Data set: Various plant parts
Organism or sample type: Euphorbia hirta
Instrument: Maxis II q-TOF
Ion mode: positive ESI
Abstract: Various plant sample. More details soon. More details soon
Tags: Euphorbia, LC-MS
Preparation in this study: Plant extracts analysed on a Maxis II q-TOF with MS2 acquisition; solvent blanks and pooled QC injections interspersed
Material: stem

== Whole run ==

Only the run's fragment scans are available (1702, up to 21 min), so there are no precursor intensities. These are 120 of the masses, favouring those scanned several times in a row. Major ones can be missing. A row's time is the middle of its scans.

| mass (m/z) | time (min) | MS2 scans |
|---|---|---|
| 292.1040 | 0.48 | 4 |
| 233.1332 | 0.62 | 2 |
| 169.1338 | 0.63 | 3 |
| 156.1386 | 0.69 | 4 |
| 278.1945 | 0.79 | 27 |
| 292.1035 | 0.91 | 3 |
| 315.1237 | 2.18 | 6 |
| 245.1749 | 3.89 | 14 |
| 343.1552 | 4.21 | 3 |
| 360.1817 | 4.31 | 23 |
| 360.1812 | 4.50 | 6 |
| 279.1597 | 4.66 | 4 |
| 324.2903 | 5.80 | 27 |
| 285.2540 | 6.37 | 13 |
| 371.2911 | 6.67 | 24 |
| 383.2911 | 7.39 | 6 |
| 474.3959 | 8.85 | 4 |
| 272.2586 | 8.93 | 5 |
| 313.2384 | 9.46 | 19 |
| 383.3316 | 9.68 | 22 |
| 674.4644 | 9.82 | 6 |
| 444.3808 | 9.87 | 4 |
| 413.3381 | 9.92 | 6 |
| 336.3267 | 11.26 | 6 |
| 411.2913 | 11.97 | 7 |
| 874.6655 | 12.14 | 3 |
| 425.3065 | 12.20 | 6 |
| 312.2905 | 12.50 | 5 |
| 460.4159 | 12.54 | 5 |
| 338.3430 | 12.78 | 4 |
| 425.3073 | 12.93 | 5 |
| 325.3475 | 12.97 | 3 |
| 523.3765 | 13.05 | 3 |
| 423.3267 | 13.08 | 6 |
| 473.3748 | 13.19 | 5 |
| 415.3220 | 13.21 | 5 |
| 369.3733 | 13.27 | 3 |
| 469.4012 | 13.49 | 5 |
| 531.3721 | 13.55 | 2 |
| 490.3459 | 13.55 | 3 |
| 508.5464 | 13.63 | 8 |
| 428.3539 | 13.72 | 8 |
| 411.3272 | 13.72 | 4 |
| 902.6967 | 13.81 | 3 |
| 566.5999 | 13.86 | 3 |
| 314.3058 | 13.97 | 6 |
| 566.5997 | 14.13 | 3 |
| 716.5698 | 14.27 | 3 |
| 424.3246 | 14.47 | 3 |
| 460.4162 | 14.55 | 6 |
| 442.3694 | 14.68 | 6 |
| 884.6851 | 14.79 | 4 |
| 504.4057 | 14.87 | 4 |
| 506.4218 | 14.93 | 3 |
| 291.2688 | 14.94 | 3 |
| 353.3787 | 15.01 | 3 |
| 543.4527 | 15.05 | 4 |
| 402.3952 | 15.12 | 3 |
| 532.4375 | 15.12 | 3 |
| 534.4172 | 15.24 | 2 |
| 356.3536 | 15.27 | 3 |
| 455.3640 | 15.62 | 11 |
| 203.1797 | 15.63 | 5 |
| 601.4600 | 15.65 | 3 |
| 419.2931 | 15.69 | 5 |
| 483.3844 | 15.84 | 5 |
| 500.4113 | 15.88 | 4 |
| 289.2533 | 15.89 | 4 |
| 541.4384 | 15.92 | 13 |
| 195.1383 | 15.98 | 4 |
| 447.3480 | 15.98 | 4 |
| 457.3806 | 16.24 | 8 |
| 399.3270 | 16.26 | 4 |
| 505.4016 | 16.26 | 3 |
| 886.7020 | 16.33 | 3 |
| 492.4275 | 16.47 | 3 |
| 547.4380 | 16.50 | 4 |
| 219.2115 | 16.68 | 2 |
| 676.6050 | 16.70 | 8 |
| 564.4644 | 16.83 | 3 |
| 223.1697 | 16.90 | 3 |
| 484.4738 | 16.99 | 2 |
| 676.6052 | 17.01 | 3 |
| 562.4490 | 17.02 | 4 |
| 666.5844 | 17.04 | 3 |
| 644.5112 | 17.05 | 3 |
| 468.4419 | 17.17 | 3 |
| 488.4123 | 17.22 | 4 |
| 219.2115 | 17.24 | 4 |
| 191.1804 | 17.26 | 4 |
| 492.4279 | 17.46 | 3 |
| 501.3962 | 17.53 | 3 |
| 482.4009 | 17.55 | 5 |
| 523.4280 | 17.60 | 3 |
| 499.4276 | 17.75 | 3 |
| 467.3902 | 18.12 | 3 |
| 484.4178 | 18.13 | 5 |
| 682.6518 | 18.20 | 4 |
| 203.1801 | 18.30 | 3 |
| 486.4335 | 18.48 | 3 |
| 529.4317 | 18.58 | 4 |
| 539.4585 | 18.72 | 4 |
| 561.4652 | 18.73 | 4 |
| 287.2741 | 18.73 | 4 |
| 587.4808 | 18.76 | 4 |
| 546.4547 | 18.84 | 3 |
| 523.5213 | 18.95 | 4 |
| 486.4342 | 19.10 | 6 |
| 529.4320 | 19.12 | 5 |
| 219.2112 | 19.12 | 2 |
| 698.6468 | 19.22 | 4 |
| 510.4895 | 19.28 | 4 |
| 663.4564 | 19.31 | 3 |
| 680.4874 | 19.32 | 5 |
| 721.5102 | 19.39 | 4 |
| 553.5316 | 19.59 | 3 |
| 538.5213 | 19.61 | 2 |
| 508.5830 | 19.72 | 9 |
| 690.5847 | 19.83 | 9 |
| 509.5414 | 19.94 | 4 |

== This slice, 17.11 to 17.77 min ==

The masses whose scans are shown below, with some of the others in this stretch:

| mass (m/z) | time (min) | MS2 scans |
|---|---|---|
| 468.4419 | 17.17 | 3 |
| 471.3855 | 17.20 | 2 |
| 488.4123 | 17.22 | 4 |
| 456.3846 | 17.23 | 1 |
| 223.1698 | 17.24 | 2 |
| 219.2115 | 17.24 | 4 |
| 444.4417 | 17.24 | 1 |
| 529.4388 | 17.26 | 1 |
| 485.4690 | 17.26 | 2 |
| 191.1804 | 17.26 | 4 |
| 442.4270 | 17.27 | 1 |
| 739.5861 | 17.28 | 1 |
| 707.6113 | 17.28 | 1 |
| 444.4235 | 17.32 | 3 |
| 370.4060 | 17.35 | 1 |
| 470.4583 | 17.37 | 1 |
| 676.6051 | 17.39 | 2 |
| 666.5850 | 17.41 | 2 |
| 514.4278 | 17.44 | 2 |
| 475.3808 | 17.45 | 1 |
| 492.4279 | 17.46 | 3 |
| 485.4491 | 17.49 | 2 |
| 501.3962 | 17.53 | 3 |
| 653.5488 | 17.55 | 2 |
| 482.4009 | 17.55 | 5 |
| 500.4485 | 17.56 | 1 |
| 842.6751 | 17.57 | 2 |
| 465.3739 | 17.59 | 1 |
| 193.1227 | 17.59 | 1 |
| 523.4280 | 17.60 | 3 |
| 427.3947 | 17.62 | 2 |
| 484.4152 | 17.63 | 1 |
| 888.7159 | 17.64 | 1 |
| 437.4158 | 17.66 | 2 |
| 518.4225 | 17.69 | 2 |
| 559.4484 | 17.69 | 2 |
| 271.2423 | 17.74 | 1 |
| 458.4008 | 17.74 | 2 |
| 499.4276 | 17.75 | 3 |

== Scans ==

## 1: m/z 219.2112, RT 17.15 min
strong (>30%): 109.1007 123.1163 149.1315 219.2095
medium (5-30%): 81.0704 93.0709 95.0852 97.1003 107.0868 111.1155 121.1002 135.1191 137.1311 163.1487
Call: Ion formula C16H27+; adduct and structure open. Estimated probability 1.00.
Assigned peaks: 219.2095 C16H27+ (precursor); 163.1487 C12H19+ (C4H8 lost); 137.1311 C10H17+ (C6H10 lost); 123.1163 C9H15+ (C7H12 lost); 121.1002 C9H13+ (C7H14 lost); 111.1155 C8H15+; 109.1007 C8H13+; 97.1003 C7H13+; 95.0852 C7H11+; 81.0704 C6H9+

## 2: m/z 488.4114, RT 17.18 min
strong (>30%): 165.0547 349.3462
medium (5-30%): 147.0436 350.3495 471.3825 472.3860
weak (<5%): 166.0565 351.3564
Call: Tentative composition C31H54NO3+. This ion alone may not settle the call. Estimated probability 0.74.
Assigned peaks: 471.3825 C31H51O3+ (NH3 lost); 349.3462 C24H45O+; 165.0547 C9H9O3+; 147.0436 C9H7O2+

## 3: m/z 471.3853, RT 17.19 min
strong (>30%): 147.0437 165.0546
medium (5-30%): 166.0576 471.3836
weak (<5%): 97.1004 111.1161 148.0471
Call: Tentative composition C31H51O3+. Estimated probability 0.78.
Assigned peaks: 471.3836 C31H51O3+ (precursor); 165.0546 C9H9O3+; 147.0437 C9H7O2+

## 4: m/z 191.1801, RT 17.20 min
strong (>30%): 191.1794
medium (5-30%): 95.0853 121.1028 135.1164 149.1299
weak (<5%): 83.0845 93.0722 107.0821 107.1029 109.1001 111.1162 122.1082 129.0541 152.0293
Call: Ion formula C14H23+; adduct and structure open.

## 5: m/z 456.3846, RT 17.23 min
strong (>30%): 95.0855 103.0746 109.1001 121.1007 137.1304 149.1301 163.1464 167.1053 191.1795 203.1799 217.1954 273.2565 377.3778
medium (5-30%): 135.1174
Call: Likely formula C30H46O2 ([M+NH4]+, ion C30H50NO2+). Estimated probability 0.78. Likely class: Prenol lipids.
Assigned peaks: 273.2565 C20H33+; 217.1954 C16H25+; 203.1799 C15H23+; 191.1795 C14H23+; 167.1053 C10H15O2+; 135.1174 C10H15+; 121.1007 C9H13+; 109.1001 C8H13+; 103.0746 C5H11O2+; 95.0855 C7H11+

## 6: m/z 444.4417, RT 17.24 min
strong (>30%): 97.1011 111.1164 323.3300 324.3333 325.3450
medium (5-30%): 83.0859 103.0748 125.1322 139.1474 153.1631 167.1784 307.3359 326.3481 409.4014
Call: Likely formula C27H54O3 ([M+NH4]+, ion C27H58NO3+). Estimated probability 0.94. Likely class: Fatty Acyls.
Assigned peaks: 409.4014 C27H53O2+ (H2O + NH3 lost); 325.3450 C22H45O+; 167.1784 C12H23+; 153.1631 C11H21+; 139.1474 C10H19+; 125.1322 C9H17+; 111.1164 C8H15+; 103.0748 C5H11O2+; 97.1011 C7H13+; 83.0859 C6H11+

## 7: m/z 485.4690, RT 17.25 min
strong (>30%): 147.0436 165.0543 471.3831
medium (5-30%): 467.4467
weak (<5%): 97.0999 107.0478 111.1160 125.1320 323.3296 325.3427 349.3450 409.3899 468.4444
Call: Ion formula C29H61N2O3+; adduct and structure open. This ion alone may not settle the call.

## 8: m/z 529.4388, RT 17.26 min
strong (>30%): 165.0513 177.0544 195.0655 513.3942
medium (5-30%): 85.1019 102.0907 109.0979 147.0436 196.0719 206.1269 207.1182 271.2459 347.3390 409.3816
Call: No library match. Formula: undetermined. Low-mass fragments fit 85.1019 C6H13+.

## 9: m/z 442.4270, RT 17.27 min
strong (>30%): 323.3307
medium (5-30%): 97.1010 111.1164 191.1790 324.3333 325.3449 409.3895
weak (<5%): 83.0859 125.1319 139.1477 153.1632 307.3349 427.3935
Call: Likely formula C27H52O3 ([M+NH4]+, ion C27H56NO3+). Estimated probability 0.78.
Assigned peaks: 325.3449 C22H45O+; 323.3307 C22H43O+; 191.1790 C14H23+; 125.1319 C9H17+; 111.1164 C8H15+; 97.1010 C7H13+

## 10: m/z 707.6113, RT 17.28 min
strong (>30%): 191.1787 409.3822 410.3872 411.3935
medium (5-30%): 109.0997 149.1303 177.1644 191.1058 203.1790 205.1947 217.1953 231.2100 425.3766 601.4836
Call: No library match. Formula: undetermined.

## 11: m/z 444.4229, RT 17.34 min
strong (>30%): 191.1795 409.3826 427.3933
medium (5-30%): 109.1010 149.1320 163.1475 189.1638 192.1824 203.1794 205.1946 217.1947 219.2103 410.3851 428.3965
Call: Tentative composition C30H54NO+. A better scan would help confirm this. Estimated probability 0.88.
Assigned peaks: 427.3933 C30H51O+ (NH3 lost); 409.3826 C30H49+ (H2O + NH3 lost); 219.2103 C16H27+; 217.1947 C16H25+; 205.1946 C15H25+; 203.1794 C15H23+; 191.1795 C14H23+; 189.1638 C14H21+; 163.1475 C12H19+; 109.1010 C8H13+

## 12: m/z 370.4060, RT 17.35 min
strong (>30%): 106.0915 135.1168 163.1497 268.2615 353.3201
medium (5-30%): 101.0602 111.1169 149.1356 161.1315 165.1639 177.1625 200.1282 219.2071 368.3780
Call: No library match. Formula: undetermined. Low-mass fragments fit 165.1639 C12H21+, 161.1315 C12H17+, 135.1168 C10H15+, 111.1169 C8H15+, 101.0602 C5H9O2+.

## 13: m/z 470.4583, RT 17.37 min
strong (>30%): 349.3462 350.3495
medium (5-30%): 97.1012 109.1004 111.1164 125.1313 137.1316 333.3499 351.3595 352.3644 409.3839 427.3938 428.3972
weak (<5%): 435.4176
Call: Likely formula C29H56O3 ([M+NH4]+, ion C29H60NO3+). Much of the strong signal is not assigned to this ion.

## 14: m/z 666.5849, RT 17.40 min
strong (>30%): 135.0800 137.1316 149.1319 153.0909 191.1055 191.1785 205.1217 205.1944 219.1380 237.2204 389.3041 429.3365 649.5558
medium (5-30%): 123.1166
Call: Likely formula C44H72O3 ([M+NH4]+, ion C44H76NO3+). Estimated probability 0.94.
Ranked candidates for C44H72O3 [M+NH4]+: CCCCCCCCCCCCCCCC(=O)Oc1cc2c(c(C)c1C)OC(C)(CCC=C(C)CCC=C(C)CCC=C(C)C)CC2 (in silico): 0.09; CCCCCCCCCCCCCCC(=O)Oc1c(C)c(C)c2c(c1C)CCC(C)(CCC=C(C)CCC=C(C)CCC=C(C)C)O2 (in silico): 0.04; CCCCCCCCCCCCCCCC(=O)Oc1cc(C)c2c(c1C)CCC(C)(CCC=C(C)CCC=C(C)CCC=C(C)C)O2 (in silico): 0.03; something else: 0.84
Assigned peaks: 649.5558 C44H73O3+ (NH3 lost); 429.3365 C28H45O3+; 389.3041 C25H41O3+; 237.2204 C16H29O+; 219.1380 C14H19O2+; 205.1944 C15H25+; 205.1217 C13H17O2+; 191.1785 C14H23+; 191.1055 C12H15O2+; 153.0909 C9H13O2+; 137.1316 C10H17+; 135.0800 C9H11O+; 123.1166 C9H15+

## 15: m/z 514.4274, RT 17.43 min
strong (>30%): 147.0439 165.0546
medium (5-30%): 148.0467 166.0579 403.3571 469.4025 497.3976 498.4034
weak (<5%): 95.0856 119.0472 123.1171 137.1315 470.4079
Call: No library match. Ranked ion formulas (unconfirmed): C33H56NO3+, score 0.89. If C33H56NO3+: fragment formulas: 497.3976 C33H53O3+, 469.4025 C32H53O2+, 403.3571 C27H47O2+, 165.0546 C9H9O3+, 147.0439 C9H7O2+. Precursor loses NH3 to 497.3976.

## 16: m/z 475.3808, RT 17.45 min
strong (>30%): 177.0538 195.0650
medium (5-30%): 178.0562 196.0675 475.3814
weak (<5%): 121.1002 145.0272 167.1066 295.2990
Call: Tentatively icosyl (E)-3-(4-hydroxy-3-methoxyphenyl)prop-2-enoate, CCCCCCCCCCCCCCCCCCCCOC(=O)C=Cc1ccc(O)c(OC)c1 or a related isomer (C30H50O4, [M+H]+). Estimated probability 0.65. Likely class: Cinnamic acids and derivatives.
Assigned peaks: 475.3814 C30H51O4+ (precursor); 195.0650 C10H11O4+; 177.0538 C10H9O3+

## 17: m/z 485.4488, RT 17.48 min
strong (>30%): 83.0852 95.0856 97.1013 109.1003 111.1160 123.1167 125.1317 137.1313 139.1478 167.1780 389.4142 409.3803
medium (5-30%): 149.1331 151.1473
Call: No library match. Formula: undetermined. Low-mass fragments fit 167.1780 C12H23+, 151.1473 C11H19+, 139.1478 C10H19+, 125.1317 C9H17+, 123.1167 C9H15+, 111.1160 C8H15+, 109.1003 C8H13+, 97.1013 C7H13+, 95.0856 C7H11+, 83.0852 C6H11+.

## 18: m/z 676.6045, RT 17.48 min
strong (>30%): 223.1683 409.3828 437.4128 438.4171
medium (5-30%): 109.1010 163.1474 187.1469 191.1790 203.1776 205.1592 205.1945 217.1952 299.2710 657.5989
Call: Likely formula C46H74O2 ([M+NH4]+, ion C46H78NO2+). Estimated probability 0.82.
Assigned peaks: 437.4128 C32H53+; 409.3828 C30H49+; 299.2710 C22H35+; 223.1683 C14H23O2+; 217.1952 C16H25+; 205.1945 C15H25+; 205.1592 C14H21O+; 203.1776 C15H23+; 191.1790 C14H23+; 187.1469 C14H19+; 163.1474 C12H19+; 109.1010 C8H13+

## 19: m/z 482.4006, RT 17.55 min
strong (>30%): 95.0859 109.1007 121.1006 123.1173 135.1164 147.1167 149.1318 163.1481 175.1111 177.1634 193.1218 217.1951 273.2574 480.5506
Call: Likely formula C32H48O2 ([M+NH4]+, ion C32H52NO2+). Estimated probability 0.82.
Assigned peaks: 273.2574 C20H33+; 217.1951 C16H25+; 193.1218 C12H17O2+; 177.1634 C13H21+; 175.1111 C12H15O+; 163.1481 C12H19+; 147.1167 C11H15+; 135.1164 C10H15+; 123.1173 C9H15+; 121.1006 C9H13+; 109.1007 C8H13+; 95.0859 C7H11+

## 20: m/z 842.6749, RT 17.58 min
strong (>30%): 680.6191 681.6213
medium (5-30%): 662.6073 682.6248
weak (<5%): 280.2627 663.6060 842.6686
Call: Ion formula C48H92NO10+; adduct and structure open. Estimated probability 0.96.
Assigned peaks: 842.6686 C48H92NO10+ (precursor); 680.6191 C42H82NO5+; 662.6073 C42H80NO4+

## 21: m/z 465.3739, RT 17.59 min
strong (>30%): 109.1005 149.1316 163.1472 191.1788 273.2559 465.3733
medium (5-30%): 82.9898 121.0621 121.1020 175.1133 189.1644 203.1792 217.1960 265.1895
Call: Appears at about the same time as scan 19, and the two masses fit one molecule, C32H48O2, as [M+NH4]+ there and [M+H]+ here. The ion is then C32H49O2+.
Assigned peaks: 465.3733 C32H49O2+ (precursor); 273.2559 C20H33+; 217.1960 C16H25+; 203.1792 C15H23+; 191.1788 C14H23+; 189.1644 C14H21+; 163.1472 C12H19+; 121.1020 C9H13+; 109.1005 C8H13+

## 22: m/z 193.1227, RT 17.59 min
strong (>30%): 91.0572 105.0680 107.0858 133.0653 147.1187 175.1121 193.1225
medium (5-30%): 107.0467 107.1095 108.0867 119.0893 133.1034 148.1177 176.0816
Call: Tentative composition C12H17O2+. Possibly formed in the source.

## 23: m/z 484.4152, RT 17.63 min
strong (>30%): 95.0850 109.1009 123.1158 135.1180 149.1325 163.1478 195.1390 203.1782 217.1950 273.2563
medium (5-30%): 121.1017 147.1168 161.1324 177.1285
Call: Tentative composition C32H54NO2+. Estimated probability 0.74.
Assigned peaks: 273.2563 C20H33+; 217.1950 C16H25+; 203.1782 C15H23+; 163.1478 C12H19+; 161.1324 C12H17+; 147.1168 C11H15+; 123.1158 C9H15+; 121.1017 C9H13+; 109.1009 C8H13+; 95.0850 C7H11+

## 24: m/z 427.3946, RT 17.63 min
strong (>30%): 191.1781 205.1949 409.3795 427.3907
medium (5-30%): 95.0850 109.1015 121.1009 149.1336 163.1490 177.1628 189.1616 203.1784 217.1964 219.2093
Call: Likely formula C30H50O ([M+H]+, ion C30H51O+). Estimated probability 0.86. Likely class: Prenol lipids.
Assigned peaks: 427.3907 C30H51O+ (precursor); 409.3795 C30H49+ (H2O lost); 219.2093 C16H27+; 205.1949 C15H25+; 203.1784 C15H23+; 191.1781 C14H23+; 177.1628 C13H21+; 121.1009 C9H13+; 109.1015 C8H13+; 95.0850 C7H11+

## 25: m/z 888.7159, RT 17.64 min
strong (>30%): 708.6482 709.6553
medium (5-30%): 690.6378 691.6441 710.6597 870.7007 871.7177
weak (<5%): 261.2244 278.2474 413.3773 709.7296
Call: Probably HexCer 44:1;O5, C50H97NO11, as [M+H]+. Estimated probability 0.80.
Assigned peaks: 870.7007 C50H96NO10+ (H2O lost); 708.6482 C44H86NO5+; 690.6378 C44H84NO4+; 413.3773 C29H49O+

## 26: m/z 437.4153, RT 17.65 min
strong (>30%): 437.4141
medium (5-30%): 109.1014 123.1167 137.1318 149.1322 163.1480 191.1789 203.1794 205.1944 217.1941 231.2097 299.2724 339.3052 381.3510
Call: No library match. Ranked ion formulas (unconfirmed): C32H53+, score 0.84. If C32H53+: peaks explained: 381.3510 C28H45+, 339.3052 C25H39+, 299.2724 C22H35+, 231.2097 C17H27+, 217.1941 C16H25+, 205.1944 C15H25+, 203.1794 C15H23+, 191.1789 C14H23+, 163.1480 C12H19+, 137.1318 C10H17+, 123.1167 C9H15+, 109.1014 C8H13+. Precursor loses C4H8 to 381.3510.

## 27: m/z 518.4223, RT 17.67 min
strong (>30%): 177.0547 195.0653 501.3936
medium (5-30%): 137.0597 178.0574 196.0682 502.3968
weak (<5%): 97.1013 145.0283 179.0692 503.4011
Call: Likely formula C32H52O4 ([M+NH4]+, ion C32H56NO4+). Estimated probability 0.85. Likely class: Cinnamic acids and derivatives.
Ranked candidates for C32H52O4 [M+NH4]+: CCCCCCCCC=CCCCCCCCCCCCCOC(=O)C=Cc1ccc(O)c(OC)c1 (in silico): 0.17; something else: 0.83
Assigned peaks: 501.3936 C32H53O4+ (NH3 lost); 195.0653 C10H11O4+; 177.0547 C10H9O3+; 137.0597 C8H9O2+

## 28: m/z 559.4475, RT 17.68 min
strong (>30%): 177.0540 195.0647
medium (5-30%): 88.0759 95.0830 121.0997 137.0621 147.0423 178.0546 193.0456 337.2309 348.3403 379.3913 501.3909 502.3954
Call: Tentative composition C34H59N2O4+. This ion alone may not settle the call. Estimated probability 0.83.
Assigned peaks: 501.3909 C32H53O4+ (C2H6N2 lost); 379.3913 C26H51O+; 195.0647 C10H11O4+; 177.0540 C10H9O3+; 121.0997 C9H13+; 88.0759 C4H10NO+

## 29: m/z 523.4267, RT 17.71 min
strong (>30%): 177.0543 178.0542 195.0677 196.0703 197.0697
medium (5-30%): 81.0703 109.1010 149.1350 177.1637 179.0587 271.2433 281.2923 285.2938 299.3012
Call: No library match. Formula: undetermined. Low-mass fragments fit 109.1010 C8H13+, 81.0703 C6H9+.

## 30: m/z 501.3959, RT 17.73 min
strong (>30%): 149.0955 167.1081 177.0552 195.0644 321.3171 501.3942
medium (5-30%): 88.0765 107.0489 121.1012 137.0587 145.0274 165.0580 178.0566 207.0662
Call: Tentative composition C32H53O4+. Estimated probability 0.59.
Assigned peaks: 501.3942 C32H53O4+ (precursor); 195.0644 C10H11O4+; 177.0552 C10H9O3+; 149.0955 C10H13O+; 145.0274 C9H5O2+; 137.0587 C8H9O2+; 121.1012 C9H13+; 107.0489 C7H7O+

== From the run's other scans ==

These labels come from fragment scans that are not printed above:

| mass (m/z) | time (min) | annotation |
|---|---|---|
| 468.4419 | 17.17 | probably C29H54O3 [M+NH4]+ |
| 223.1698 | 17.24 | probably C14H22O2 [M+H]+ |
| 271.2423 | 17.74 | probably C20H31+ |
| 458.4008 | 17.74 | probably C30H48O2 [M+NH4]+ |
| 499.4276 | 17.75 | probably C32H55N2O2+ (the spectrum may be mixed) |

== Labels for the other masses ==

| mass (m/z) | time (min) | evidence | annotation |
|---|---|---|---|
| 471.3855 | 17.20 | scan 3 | tentatively C31H51O3+ |
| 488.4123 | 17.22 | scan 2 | tentatively C31H54NO3+ |
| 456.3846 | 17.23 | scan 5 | probably C30H46O2 [M+NH4]+ |
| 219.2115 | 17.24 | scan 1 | C16H27+ |
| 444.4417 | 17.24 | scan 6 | probably C27H54O3 [M+NH4]+ |
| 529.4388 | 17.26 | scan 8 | unknown |
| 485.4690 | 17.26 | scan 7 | probably C29H61N2O3+ |
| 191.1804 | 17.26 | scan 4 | probably C14H23+ |
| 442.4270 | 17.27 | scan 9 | probably C27H52O3 [M+NH4]+ |
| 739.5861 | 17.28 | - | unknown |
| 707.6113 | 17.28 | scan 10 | unknown |
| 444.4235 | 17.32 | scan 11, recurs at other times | tentatively C30H54NO+ (perhaps background, or a peak's tail) |
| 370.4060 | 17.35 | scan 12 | unknown |
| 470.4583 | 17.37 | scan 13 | probably C29H56O3 [M+NH4]+ (the spectrum may be mixed) |
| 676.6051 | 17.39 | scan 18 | probably C46H74O2 [M+NH4]+ |
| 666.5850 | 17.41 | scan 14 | probably C44H72O3 [M+NH4]+ |
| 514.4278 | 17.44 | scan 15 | unknown |
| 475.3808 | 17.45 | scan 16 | tentatively icosyl (E)-3-(4-hydroxy-3-methoxyphenyl)prop-2-enoate or an isomer, C30H50O4 [M+H]+ |
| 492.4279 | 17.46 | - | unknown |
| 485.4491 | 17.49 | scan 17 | unknown |
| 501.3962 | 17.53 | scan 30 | tentatively C32H53O4+ |
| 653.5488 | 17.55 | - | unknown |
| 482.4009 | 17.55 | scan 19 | probably C32H48O2 [M+NH4]+ |
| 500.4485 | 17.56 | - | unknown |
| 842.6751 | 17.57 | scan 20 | C48H92NO10+ |
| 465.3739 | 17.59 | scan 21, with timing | probably [M+H]+ of the molecule that gives 482.4009 (C32H48O2) |
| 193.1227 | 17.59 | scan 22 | tentatively C12H17O2+ |
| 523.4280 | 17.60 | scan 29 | unknown |
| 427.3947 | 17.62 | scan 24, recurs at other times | probably C30H50O [M+H]+ (perhaps background, or a peak's tail) |
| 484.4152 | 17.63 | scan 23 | tentatively C32H54NO2+ |
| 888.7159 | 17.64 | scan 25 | likely HexCer 44:1;O5, C50H97NO11 [M+H]+ |
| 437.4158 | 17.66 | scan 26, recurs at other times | unknown (perhaps background, or a peak's tail) |
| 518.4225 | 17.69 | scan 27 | probably C32H52O4 [M+NH4]+ |
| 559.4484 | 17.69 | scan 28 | tentatively C34H59N2O4+ |

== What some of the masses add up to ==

- At 17.55 min, 2 masses probably come from one molecule, C32H48O2: 482.4009 [M+NH4]+ and 465.3739 [M+H]+.